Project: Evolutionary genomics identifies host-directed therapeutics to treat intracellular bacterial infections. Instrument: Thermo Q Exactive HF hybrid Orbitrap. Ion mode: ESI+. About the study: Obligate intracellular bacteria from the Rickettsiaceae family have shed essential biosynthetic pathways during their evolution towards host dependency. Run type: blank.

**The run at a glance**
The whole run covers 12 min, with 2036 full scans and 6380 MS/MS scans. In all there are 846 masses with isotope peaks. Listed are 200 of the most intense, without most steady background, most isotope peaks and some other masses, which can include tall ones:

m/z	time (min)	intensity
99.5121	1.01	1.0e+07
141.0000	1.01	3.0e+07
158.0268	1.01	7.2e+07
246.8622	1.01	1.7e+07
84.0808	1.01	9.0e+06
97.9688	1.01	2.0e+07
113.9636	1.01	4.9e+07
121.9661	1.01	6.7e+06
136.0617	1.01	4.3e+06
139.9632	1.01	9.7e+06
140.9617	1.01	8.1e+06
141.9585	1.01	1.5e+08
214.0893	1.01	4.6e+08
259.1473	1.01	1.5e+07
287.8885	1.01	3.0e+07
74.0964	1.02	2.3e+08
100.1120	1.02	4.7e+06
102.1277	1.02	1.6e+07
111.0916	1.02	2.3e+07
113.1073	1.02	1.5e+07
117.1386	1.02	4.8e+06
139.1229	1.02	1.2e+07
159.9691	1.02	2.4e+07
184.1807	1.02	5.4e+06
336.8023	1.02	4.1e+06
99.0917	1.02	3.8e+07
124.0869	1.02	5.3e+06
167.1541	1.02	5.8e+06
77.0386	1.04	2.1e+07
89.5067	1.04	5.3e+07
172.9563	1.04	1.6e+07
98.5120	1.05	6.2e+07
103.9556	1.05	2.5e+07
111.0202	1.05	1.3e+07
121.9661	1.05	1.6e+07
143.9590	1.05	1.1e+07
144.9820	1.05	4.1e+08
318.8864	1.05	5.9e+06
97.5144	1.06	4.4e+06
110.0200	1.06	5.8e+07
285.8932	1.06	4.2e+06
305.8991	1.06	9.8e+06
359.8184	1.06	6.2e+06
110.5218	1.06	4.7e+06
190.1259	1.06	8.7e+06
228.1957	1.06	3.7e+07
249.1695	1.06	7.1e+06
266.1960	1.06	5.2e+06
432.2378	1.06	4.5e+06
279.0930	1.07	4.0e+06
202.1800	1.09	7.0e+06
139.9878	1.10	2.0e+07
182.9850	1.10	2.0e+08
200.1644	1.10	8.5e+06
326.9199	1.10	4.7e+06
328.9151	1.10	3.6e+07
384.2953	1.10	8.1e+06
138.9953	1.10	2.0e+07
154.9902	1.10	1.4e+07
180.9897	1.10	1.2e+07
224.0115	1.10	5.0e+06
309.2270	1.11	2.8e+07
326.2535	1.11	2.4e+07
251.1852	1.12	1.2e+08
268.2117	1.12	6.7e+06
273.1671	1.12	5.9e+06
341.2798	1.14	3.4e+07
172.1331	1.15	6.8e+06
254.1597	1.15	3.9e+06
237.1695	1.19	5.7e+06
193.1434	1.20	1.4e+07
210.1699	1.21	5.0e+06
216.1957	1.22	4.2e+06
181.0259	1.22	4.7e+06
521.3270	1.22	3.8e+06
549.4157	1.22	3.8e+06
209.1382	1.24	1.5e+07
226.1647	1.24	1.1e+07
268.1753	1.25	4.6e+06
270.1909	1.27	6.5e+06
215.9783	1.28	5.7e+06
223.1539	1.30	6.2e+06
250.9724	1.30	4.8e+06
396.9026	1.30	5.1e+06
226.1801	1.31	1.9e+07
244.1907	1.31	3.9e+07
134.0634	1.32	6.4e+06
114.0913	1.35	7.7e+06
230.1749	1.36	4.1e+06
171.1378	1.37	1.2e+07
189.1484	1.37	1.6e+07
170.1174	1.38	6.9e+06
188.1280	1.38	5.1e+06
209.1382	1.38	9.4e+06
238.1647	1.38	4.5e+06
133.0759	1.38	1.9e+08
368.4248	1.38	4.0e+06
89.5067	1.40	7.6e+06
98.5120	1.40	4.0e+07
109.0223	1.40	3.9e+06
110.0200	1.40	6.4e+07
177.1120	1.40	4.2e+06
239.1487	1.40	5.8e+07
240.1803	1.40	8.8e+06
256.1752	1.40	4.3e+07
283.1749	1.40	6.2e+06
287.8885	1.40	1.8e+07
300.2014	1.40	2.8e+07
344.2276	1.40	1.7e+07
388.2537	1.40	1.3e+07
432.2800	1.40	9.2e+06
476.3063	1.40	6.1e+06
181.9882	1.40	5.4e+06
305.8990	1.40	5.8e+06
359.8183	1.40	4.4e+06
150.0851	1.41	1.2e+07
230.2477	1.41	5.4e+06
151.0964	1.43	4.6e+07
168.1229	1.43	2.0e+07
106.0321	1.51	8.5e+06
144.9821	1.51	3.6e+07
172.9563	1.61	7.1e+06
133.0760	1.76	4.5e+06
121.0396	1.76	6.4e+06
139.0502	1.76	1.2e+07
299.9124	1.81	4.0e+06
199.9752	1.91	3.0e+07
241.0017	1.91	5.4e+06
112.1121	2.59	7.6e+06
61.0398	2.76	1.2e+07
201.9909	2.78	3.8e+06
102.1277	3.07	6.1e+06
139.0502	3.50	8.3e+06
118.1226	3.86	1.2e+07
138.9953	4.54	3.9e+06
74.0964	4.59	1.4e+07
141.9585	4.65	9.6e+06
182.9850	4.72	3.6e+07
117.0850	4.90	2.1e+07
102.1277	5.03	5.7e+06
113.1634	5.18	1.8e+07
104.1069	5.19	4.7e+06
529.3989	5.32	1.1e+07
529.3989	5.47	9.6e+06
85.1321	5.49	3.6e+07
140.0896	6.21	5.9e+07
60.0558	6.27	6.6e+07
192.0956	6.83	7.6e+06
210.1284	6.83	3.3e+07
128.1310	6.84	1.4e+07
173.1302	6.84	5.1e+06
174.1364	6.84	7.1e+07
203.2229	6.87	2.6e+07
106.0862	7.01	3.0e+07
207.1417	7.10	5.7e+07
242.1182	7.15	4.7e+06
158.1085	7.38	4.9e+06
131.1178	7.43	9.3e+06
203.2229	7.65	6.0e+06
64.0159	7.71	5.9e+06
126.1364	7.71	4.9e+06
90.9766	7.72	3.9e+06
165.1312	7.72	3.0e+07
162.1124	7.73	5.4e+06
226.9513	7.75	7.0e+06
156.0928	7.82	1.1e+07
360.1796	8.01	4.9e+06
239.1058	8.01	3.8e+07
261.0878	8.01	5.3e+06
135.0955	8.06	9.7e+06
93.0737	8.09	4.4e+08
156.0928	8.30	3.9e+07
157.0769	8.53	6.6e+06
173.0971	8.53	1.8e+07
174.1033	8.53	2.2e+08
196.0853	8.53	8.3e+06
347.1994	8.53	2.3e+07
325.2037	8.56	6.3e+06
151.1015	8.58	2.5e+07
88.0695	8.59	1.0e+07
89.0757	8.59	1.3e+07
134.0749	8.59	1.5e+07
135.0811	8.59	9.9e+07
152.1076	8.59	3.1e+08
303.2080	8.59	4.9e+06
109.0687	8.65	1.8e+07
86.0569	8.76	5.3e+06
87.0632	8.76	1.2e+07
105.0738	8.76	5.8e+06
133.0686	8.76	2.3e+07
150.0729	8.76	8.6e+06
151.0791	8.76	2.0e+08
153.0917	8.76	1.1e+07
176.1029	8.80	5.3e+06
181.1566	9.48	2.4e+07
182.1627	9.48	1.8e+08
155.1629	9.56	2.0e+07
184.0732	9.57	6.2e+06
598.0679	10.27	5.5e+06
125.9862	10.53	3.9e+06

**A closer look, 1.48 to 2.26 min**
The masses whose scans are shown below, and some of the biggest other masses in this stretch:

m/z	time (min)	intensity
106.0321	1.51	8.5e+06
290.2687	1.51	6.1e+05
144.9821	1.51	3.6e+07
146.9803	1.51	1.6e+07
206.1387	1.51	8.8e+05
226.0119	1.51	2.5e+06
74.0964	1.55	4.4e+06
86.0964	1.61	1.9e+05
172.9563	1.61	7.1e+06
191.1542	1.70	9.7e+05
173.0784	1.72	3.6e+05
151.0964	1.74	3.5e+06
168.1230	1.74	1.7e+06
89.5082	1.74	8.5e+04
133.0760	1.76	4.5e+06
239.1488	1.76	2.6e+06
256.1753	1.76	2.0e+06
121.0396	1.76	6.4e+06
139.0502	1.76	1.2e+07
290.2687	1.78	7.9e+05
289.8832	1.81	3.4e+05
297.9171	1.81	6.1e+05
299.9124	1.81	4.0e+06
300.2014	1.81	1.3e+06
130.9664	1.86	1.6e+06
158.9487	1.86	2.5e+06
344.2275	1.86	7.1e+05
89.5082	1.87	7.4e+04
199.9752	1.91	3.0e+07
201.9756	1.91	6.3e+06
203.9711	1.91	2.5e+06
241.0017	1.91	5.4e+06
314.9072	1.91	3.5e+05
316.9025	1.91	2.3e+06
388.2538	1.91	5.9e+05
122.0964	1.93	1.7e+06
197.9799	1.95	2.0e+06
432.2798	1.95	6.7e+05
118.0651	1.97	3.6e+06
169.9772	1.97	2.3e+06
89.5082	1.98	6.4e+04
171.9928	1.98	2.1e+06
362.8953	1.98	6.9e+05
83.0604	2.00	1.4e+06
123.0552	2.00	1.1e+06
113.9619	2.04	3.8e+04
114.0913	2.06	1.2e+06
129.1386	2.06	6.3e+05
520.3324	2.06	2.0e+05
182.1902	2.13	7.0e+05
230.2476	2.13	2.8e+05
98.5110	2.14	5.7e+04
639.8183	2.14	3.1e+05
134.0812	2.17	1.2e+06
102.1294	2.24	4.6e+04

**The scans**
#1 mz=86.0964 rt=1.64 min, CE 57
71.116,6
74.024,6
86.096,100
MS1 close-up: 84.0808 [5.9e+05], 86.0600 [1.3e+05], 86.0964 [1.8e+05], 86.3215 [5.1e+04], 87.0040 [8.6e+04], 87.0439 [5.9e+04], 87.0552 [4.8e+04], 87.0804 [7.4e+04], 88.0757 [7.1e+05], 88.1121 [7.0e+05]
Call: Ion formula C5H12N+; adduct and structure open. A better scan would help confirm this.

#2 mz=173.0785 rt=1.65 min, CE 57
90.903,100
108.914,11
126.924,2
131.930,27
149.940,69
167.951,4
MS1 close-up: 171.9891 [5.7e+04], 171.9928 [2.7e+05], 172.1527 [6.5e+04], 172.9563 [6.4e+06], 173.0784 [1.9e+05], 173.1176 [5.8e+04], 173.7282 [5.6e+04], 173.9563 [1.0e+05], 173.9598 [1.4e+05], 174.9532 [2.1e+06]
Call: Best ion formula, uncertain: C6H14NaO4+. Much of the strong signal is not assigned to this ion. The spectrum may be mixed.

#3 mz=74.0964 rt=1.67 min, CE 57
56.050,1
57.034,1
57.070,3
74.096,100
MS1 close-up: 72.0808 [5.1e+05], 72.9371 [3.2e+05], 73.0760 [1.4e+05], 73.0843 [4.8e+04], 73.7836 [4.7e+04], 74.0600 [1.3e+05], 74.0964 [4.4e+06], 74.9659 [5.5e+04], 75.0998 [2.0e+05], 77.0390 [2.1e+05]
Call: Ion formula C4H12N+; adduct and structure open. Possibly formed in the source. (p = 1.00).
Peak formulas, by exact mass: 57.070 C4H9+ (loss of NH3); 74.096 C4H12N+ precursor

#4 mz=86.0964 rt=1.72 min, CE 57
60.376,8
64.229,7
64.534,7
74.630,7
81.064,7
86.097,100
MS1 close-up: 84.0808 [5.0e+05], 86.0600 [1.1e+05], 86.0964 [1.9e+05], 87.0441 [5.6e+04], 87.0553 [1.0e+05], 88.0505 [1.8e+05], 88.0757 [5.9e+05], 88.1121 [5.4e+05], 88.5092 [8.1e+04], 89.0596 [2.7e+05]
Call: Ion formula C5H12N+; adduct and structure open. A better scan would help confirm this.

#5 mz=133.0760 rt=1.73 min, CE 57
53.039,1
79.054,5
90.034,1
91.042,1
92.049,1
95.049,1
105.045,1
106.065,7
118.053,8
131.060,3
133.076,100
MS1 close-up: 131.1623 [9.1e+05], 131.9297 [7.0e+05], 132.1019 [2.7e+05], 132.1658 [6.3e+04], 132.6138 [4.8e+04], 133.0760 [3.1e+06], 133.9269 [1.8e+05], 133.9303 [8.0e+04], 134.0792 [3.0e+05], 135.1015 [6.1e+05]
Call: [M+H]+ of C8H8N2, probably 5-Methylbenzimidazole, Cc1ccc2nc[nH]c2c1. (p = 0.71).
Chance of each structure for C8H8N2 [M+H]+: 5-Methylbenzimidazole, Cc1ccc2nc[nH]c2c1 0.71; 4-methyl-1H-benzimidazole, Cc1cccc2[nH]cnc12 0.08; something else 0.21
Peak formulas, by exact mass: 53.039 C4H5+ (loss of C4H4N2); 79.054 C6H7+ (loss of C2H2N2); 90.034 C6H4N+ (loss of C2H5N); 92.049 C6H6N+ (loss of C2H3N); 105.045 C6H5N2+ (loss of C2H4); 106.065 C7H8N+ (loss of HCN); 118.053 C7H6N2+•; 133.076 C8H9N2+ precursor

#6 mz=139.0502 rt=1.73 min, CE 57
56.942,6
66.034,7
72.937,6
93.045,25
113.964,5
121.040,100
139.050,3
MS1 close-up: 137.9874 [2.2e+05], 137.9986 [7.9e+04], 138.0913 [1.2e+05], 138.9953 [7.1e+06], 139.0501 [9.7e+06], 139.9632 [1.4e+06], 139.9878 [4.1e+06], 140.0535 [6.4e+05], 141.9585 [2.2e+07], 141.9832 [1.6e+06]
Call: [M+H]+ of C6H6N2O2; probably Urocanic acid, O=C(O)C=Cc1cnc[nH]1 or a near isomer. (p = 0.73).
Chance of each structure for C6H6N2O2 [M+H]+: Urocanic acid, O=C(O)C=Cc1cnc[nH]1 0.39; something else 0.61
Peak formulas, by exact mass: 66.034 C4H4N+ (loss of C2H3NO2); 93.045 C5H5N2+ (loss of CH2O2); 121.040 C6H5N2O+ (loss of H2O); 139.050 C6H7N2O2+ precursor

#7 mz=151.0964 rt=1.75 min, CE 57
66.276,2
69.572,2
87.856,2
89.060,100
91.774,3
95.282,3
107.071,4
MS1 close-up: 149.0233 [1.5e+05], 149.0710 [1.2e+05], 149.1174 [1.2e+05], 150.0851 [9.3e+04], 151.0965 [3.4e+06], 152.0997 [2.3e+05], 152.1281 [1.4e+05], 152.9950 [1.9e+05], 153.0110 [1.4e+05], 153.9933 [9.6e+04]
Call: Comes out with scan 2, and together they fit one molecule, C6H14O4, as [M+Na]+ there and [M+H]+ here. [M+H]+ of C6H14O4, probably Triethylene glycol, OCCOCCOCCO. (p = 0.81).
Chance of each structure for C6H14O4 [M+H]+: Triethylene glycol, OCCOCCOCCO 0.81; something else 0.19
Peak formulas, by exact mass: 89.060 C4H9O2+ from *CCOCCO; 107.071 C4H11O3+ (loss of C2H4O)

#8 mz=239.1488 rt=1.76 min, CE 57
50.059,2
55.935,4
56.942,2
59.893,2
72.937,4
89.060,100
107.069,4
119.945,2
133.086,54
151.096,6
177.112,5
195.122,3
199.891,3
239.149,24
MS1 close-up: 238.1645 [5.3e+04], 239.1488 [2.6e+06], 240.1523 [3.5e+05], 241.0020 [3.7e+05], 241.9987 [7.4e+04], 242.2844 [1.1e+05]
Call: [M+H]+ of C10H22O6, probably pentaethylene glycol, OCCOCCOCCOCCOCCO. (p = 0.89).
Chance of each structure for C10H22O6 [M+H]+: pentaethylene glycol, OCCOCCOCCOCCOCCO 0.89; something else 0.11
Peak formulas, by exact mass: 89.060 C4H9O2+ from *CCOCCO; 107.069 C4H11O3+ from *OCCOCCO; 133.086 C6H13O3+ from *CCOCCOCCO; 151.096 C6H15O4+ from *OCCOCCOCCO; 177.112 C8H17O4+ from *CCOCCOCCOCCO; 239.149 C10H23O6+ precursor

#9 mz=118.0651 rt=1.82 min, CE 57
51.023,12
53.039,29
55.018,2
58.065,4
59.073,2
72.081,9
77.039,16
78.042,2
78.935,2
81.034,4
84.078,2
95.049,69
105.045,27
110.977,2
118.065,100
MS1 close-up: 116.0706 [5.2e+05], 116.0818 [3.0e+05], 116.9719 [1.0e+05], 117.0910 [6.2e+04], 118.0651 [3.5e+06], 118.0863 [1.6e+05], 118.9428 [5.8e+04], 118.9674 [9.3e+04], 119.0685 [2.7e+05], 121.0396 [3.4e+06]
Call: Ion formula C8H8N+; adduct and structure open.

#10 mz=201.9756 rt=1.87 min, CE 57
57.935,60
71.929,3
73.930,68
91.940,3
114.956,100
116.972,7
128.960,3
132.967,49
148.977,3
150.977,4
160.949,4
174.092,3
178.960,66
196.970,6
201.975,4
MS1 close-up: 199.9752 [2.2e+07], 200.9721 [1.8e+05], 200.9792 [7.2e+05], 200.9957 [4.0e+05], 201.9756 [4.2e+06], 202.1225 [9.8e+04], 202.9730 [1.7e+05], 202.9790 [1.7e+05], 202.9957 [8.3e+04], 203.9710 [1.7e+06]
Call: Reads as inorganic or metal-containing ion. (p = 0.80)

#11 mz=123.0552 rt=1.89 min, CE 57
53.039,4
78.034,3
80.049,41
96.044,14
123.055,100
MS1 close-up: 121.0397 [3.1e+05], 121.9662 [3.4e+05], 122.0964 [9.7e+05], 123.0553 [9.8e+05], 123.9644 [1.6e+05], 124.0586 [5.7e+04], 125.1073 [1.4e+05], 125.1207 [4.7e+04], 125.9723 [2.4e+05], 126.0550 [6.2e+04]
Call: [M+H]+ of C6H6N2O, probably Nicotinamide, NC(=O)c1cccnc1. (p = 0.89).
Chance of each structure for C6H6N2O [M+H]+: Nicotinamide, NC(=O)c1cccnc1 0.89; something else 0.11
Peak formulas, by exact mass: 53.039 C4H5+ (loss of C2H2N2O); 78.034 C5H4N+ (loss of CH3NO); 80.049 C5H6N+ (loss of HNCO); 96.044 C5H6NO+ (loss of HCN); 123.055 C6H7N2O+ precursor

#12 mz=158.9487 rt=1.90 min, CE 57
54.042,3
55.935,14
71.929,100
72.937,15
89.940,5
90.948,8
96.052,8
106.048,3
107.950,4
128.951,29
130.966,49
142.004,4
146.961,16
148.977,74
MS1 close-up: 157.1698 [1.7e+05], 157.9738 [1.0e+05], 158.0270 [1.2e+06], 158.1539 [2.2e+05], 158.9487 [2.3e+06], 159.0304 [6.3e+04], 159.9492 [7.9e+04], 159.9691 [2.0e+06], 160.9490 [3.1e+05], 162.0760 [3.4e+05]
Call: Reads as inorganic or metal-containing ion. (p = 0.80)

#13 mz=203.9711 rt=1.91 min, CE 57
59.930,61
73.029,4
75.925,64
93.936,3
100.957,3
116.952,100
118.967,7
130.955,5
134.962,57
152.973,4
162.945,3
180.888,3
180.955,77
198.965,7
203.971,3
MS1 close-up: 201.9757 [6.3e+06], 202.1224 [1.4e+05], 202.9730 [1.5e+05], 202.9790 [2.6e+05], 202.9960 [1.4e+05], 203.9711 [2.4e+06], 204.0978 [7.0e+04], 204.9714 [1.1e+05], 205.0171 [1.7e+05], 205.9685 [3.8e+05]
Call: Reads as inorganic or metal-containing ion. (p = 0.80)

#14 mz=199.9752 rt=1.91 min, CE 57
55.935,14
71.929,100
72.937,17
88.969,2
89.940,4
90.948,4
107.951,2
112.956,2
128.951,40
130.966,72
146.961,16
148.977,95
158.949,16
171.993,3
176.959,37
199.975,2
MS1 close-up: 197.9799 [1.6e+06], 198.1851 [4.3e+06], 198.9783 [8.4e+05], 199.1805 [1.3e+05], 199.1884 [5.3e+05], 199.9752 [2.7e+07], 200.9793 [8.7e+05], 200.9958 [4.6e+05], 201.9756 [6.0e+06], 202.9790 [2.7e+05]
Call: Reads as inorganic or metal-containing ion. (p = 0.80)

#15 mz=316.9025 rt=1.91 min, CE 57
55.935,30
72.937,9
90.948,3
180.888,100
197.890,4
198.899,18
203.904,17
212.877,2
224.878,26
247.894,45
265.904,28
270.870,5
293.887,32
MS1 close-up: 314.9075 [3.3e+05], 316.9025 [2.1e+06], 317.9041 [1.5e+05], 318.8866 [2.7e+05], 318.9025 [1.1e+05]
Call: Reads as inorganic or metal-containing ion. (p = 0.80)

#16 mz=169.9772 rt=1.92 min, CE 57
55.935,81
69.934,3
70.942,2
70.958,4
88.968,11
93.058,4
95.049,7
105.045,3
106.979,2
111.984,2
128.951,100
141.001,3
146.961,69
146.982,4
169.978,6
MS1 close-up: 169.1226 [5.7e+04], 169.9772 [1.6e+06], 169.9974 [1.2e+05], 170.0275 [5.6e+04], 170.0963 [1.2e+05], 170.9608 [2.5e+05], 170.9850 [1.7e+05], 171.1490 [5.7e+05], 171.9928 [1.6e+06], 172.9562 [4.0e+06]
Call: Reads as inorganic or metal-containing ion. (p = 0.80)

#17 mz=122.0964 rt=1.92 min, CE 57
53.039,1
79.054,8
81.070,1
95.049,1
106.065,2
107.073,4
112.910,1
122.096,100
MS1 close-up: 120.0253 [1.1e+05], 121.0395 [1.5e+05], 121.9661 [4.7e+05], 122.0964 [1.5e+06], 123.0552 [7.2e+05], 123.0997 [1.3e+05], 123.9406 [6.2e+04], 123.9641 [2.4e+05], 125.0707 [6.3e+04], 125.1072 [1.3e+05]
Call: Tentatively 2,4,6-Trimethylpyridine, Cc1cc(C)nc(C)c1 (C8H11N, [M+H]+). (p = 0.51).
Chance of each structure for C8H11N [M+H]+: 2,4,6-Trimethylpyridine, Cc1cc(C)nc(C)c1 0.51; 2,3,6-trimethylpyridine, Cc1ccc(C)c(C)n1 0.06; something else 0.43
Peak formulas, by exact mass: 53.039 C4H5+ (loss of C4H7N); 79.054 C6H7+ (loss of C2H5N); 81.070 C6H9+ (loss of C2H3N); 106.065 C7H8N+ (loss of CH4); 107.073 C7H9N+•; 122.096 C8H12N+ precursor

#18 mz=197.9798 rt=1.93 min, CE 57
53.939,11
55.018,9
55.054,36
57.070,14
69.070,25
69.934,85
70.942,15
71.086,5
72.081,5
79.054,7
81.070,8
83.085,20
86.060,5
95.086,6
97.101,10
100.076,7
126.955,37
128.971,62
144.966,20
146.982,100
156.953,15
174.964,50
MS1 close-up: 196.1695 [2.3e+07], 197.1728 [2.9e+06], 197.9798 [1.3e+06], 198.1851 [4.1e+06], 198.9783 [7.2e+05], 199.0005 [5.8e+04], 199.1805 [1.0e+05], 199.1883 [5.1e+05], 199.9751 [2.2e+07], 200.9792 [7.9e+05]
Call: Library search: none. Formula: undetermined. The spectrum may be mixed.

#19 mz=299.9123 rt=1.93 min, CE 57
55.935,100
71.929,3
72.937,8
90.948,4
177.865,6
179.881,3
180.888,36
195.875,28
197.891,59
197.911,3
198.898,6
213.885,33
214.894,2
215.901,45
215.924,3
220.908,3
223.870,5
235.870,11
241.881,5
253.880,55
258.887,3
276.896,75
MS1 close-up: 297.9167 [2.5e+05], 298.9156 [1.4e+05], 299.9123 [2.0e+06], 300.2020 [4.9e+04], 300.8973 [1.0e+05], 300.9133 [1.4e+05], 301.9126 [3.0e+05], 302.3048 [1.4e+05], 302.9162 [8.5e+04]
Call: Reads as inorganic or metal-containing ion. (p = 0.80)

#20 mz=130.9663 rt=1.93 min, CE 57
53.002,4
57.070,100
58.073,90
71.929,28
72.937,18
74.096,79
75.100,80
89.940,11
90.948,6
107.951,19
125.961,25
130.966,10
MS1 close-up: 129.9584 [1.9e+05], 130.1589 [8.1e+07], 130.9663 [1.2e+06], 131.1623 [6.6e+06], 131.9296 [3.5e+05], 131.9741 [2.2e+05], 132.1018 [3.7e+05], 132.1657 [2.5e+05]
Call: Reads as inorganic or metal-containing ion. A better scan would help confirm this. (p = 0.78) The spectrum may be mixed.

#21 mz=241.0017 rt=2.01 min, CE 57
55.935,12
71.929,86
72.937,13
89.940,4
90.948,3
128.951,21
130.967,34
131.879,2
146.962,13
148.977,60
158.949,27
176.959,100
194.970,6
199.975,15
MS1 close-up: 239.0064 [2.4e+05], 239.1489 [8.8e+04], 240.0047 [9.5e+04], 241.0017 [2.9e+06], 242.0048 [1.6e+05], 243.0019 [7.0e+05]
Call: Reads as inorganic or metal-containing ion. (p = 0.80)

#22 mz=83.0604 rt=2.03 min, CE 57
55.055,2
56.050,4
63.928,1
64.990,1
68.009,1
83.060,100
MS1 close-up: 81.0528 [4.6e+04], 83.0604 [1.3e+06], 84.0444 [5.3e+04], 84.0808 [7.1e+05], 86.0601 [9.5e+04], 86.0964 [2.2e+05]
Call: C4H7N2+; most likely C4H6N2 as [M+H]+. No structure assigned.

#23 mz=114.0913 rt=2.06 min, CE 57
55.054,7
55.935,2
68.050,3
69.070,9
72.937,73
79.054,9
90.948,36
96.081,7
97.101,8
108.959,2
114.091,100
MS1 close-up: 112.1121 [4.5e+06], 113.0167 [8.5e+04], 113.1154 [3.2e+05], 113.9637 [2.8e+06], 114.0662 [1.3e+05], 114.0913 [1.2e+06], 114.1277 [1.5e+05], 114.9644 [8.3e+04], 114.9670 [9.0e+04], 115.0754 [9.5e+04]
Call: Ion formula C6H12NO+; adduct and structure open. Much of the strong signal is not assigned to this ion. The spectrum may be mixed.

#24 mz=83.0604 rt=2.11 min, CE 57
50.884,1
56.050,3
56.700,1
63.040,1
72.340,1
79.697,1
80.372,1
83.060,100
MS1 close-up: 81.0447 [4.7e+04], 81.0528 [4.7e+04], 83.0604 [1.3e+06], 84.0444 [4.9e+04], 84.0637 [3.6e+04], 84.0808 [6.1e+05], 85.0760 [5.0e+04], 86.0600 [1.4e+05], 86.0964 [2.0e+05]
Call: Ion formula C4H7N2+; adduct and structure open. A better scan would help confirm this.

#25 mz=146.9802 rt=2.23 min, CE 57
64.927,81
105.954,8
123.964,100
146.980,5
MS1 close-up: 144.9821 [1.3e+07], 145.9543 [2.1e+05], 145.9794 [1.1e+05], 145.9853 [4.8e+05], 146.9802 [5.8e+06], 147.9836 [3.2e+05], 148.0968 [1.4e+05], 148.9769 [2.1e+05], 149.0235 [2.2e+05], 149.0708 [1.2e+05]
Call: Reads as inorganic or metal-containing ion. (p = 0.80)

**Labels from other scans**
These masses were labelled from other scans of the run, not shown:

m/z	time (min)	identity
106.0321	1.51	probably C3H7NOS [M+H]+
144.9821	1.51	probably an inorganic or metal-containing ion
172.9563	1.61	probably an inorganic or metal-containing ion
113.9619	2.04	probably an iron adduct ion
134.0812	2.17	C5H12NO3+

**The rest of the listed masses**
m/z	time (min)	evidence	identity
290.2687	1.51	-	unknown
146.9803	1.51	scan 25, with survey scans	probably an isotope peak of 144.9821
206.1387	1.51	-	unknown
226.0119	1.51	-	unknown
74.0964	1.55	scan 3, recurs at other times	C4H12N+ (perhaps background, or a peak's tail)
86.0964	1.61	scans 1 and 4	probably C5H12N+
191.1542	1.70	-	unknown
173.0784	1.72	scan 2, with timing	probably [M+Na]+ of the molecule that gives 151.0964 (likely Triethylene glycol), usually a lab contaminant
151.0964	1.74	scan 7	likely Triethylene glycol, C6H14O4 [M+H]+, usually a lab contaminant
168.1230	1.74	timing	probably [M+NH4]+ of the molecule that gives 151.0964 (likely Triethylene glycol), usually a lab contaminant
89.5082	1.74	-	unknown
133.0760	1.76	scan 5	likely 5-Methylbenzimidazole, C8H8N2 [M+H]+
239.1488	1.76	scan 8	likely pentaethylene glycol, C10H22O6 [M+H]+, usually a lab contaminant
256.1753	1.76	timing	probably [M+NH4]+ of the molecule that gives 239.1488 (likely pentaethylene glycol), usually a lab contaminant
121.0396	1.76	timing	probably [M+H-H2O]+ of the molecule that gives 139.0502 (likely Urocanic acid or an isomer)
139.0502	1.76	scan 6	likely Urocanic acid or an isomer, C6H6N2O2 [M+H]+
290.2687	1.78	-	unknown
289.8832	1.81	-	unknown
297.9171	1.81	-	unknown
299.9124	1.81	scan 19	probably an inorganic or metal-containing ion
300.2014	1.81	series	likely a PEG-type polymer or detergent, in a series with steps of C2H4O
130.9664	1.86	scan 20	probably an inorganic or metal-containing ion
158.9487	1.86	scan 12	probably an inorganic or metal-containing ion
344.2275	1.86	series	likely a PEG-type polymer or detergent, in a series with steps of C2H4O
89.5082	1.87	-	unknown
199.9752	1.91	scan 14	probably an inorganic or metal-containing ion
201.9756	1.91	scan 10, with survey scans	probably an isotope peak of 199.9752
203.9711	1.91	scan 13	probably an inorganic or metal-containing ion
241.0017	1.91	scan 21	probably an inorganic or metal-containing ion
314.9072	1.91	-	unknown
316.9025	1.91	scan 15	probably an inorganic or metal-containing ion
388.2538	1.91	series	likely a PEG-type polymer or detergent, in a series with steps of C2H4O
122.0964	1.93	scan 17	tentatively 2,4,6-Trimethylpyridine, C8H11N [M+H]+, usually a lab contaminant
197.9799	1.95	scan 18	unknown
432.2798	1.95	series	likely a PEG-type polymer or detergent, in a series with steps of C2H4O
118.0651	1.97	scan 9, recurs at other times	probably C8H8N+ (perhaps background, or a peak's tail)
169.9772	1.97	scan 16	probably an inorganic or metal-containing ion
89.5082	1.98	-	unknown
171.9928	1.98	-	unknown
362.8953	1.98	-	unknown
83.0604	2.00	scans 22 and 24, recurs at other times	probably C4H6N2 [M+H]+ (perhaps background, or a peak's tail)
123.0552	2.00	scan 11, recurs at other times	likely Nicotinamide, C6H6N2O [M+H]+ (perhaps background, or a peak's tail)
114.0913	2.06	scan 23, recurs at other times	probably C6H12NO+ (the spectrum may be mixed) (perhaps background, or a peak's tail)
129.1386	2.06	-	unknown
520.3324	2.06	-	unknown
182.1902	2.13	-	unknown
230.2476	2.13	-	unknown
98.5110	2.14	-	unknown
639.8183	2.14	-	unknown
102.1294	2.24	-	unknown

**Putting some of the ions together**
- At 1.74 min, 3 masses probably come from one molecule, likely Triethylene glycol (C6H14O4), usually a lab contaminant: 151.0964 [M+H]+, 173.0784 [M+Na]+ and 168.1230 [M+NH4]+.
- At 1.76 min, 2 masses probably come from one molecule, likely pentaethylene glycol (C10H22O6), usually a lab contaminant: 239.1488 [M+H]+ and 256.1753 [M+NH4]+.
- At 1.76 min, 2 masses probably come from one molecule, likely Urocanic acid or an isomer (C6H6N2O2): 139.0502 [M+H]+ and 121.0396 [M+H-H2O]+.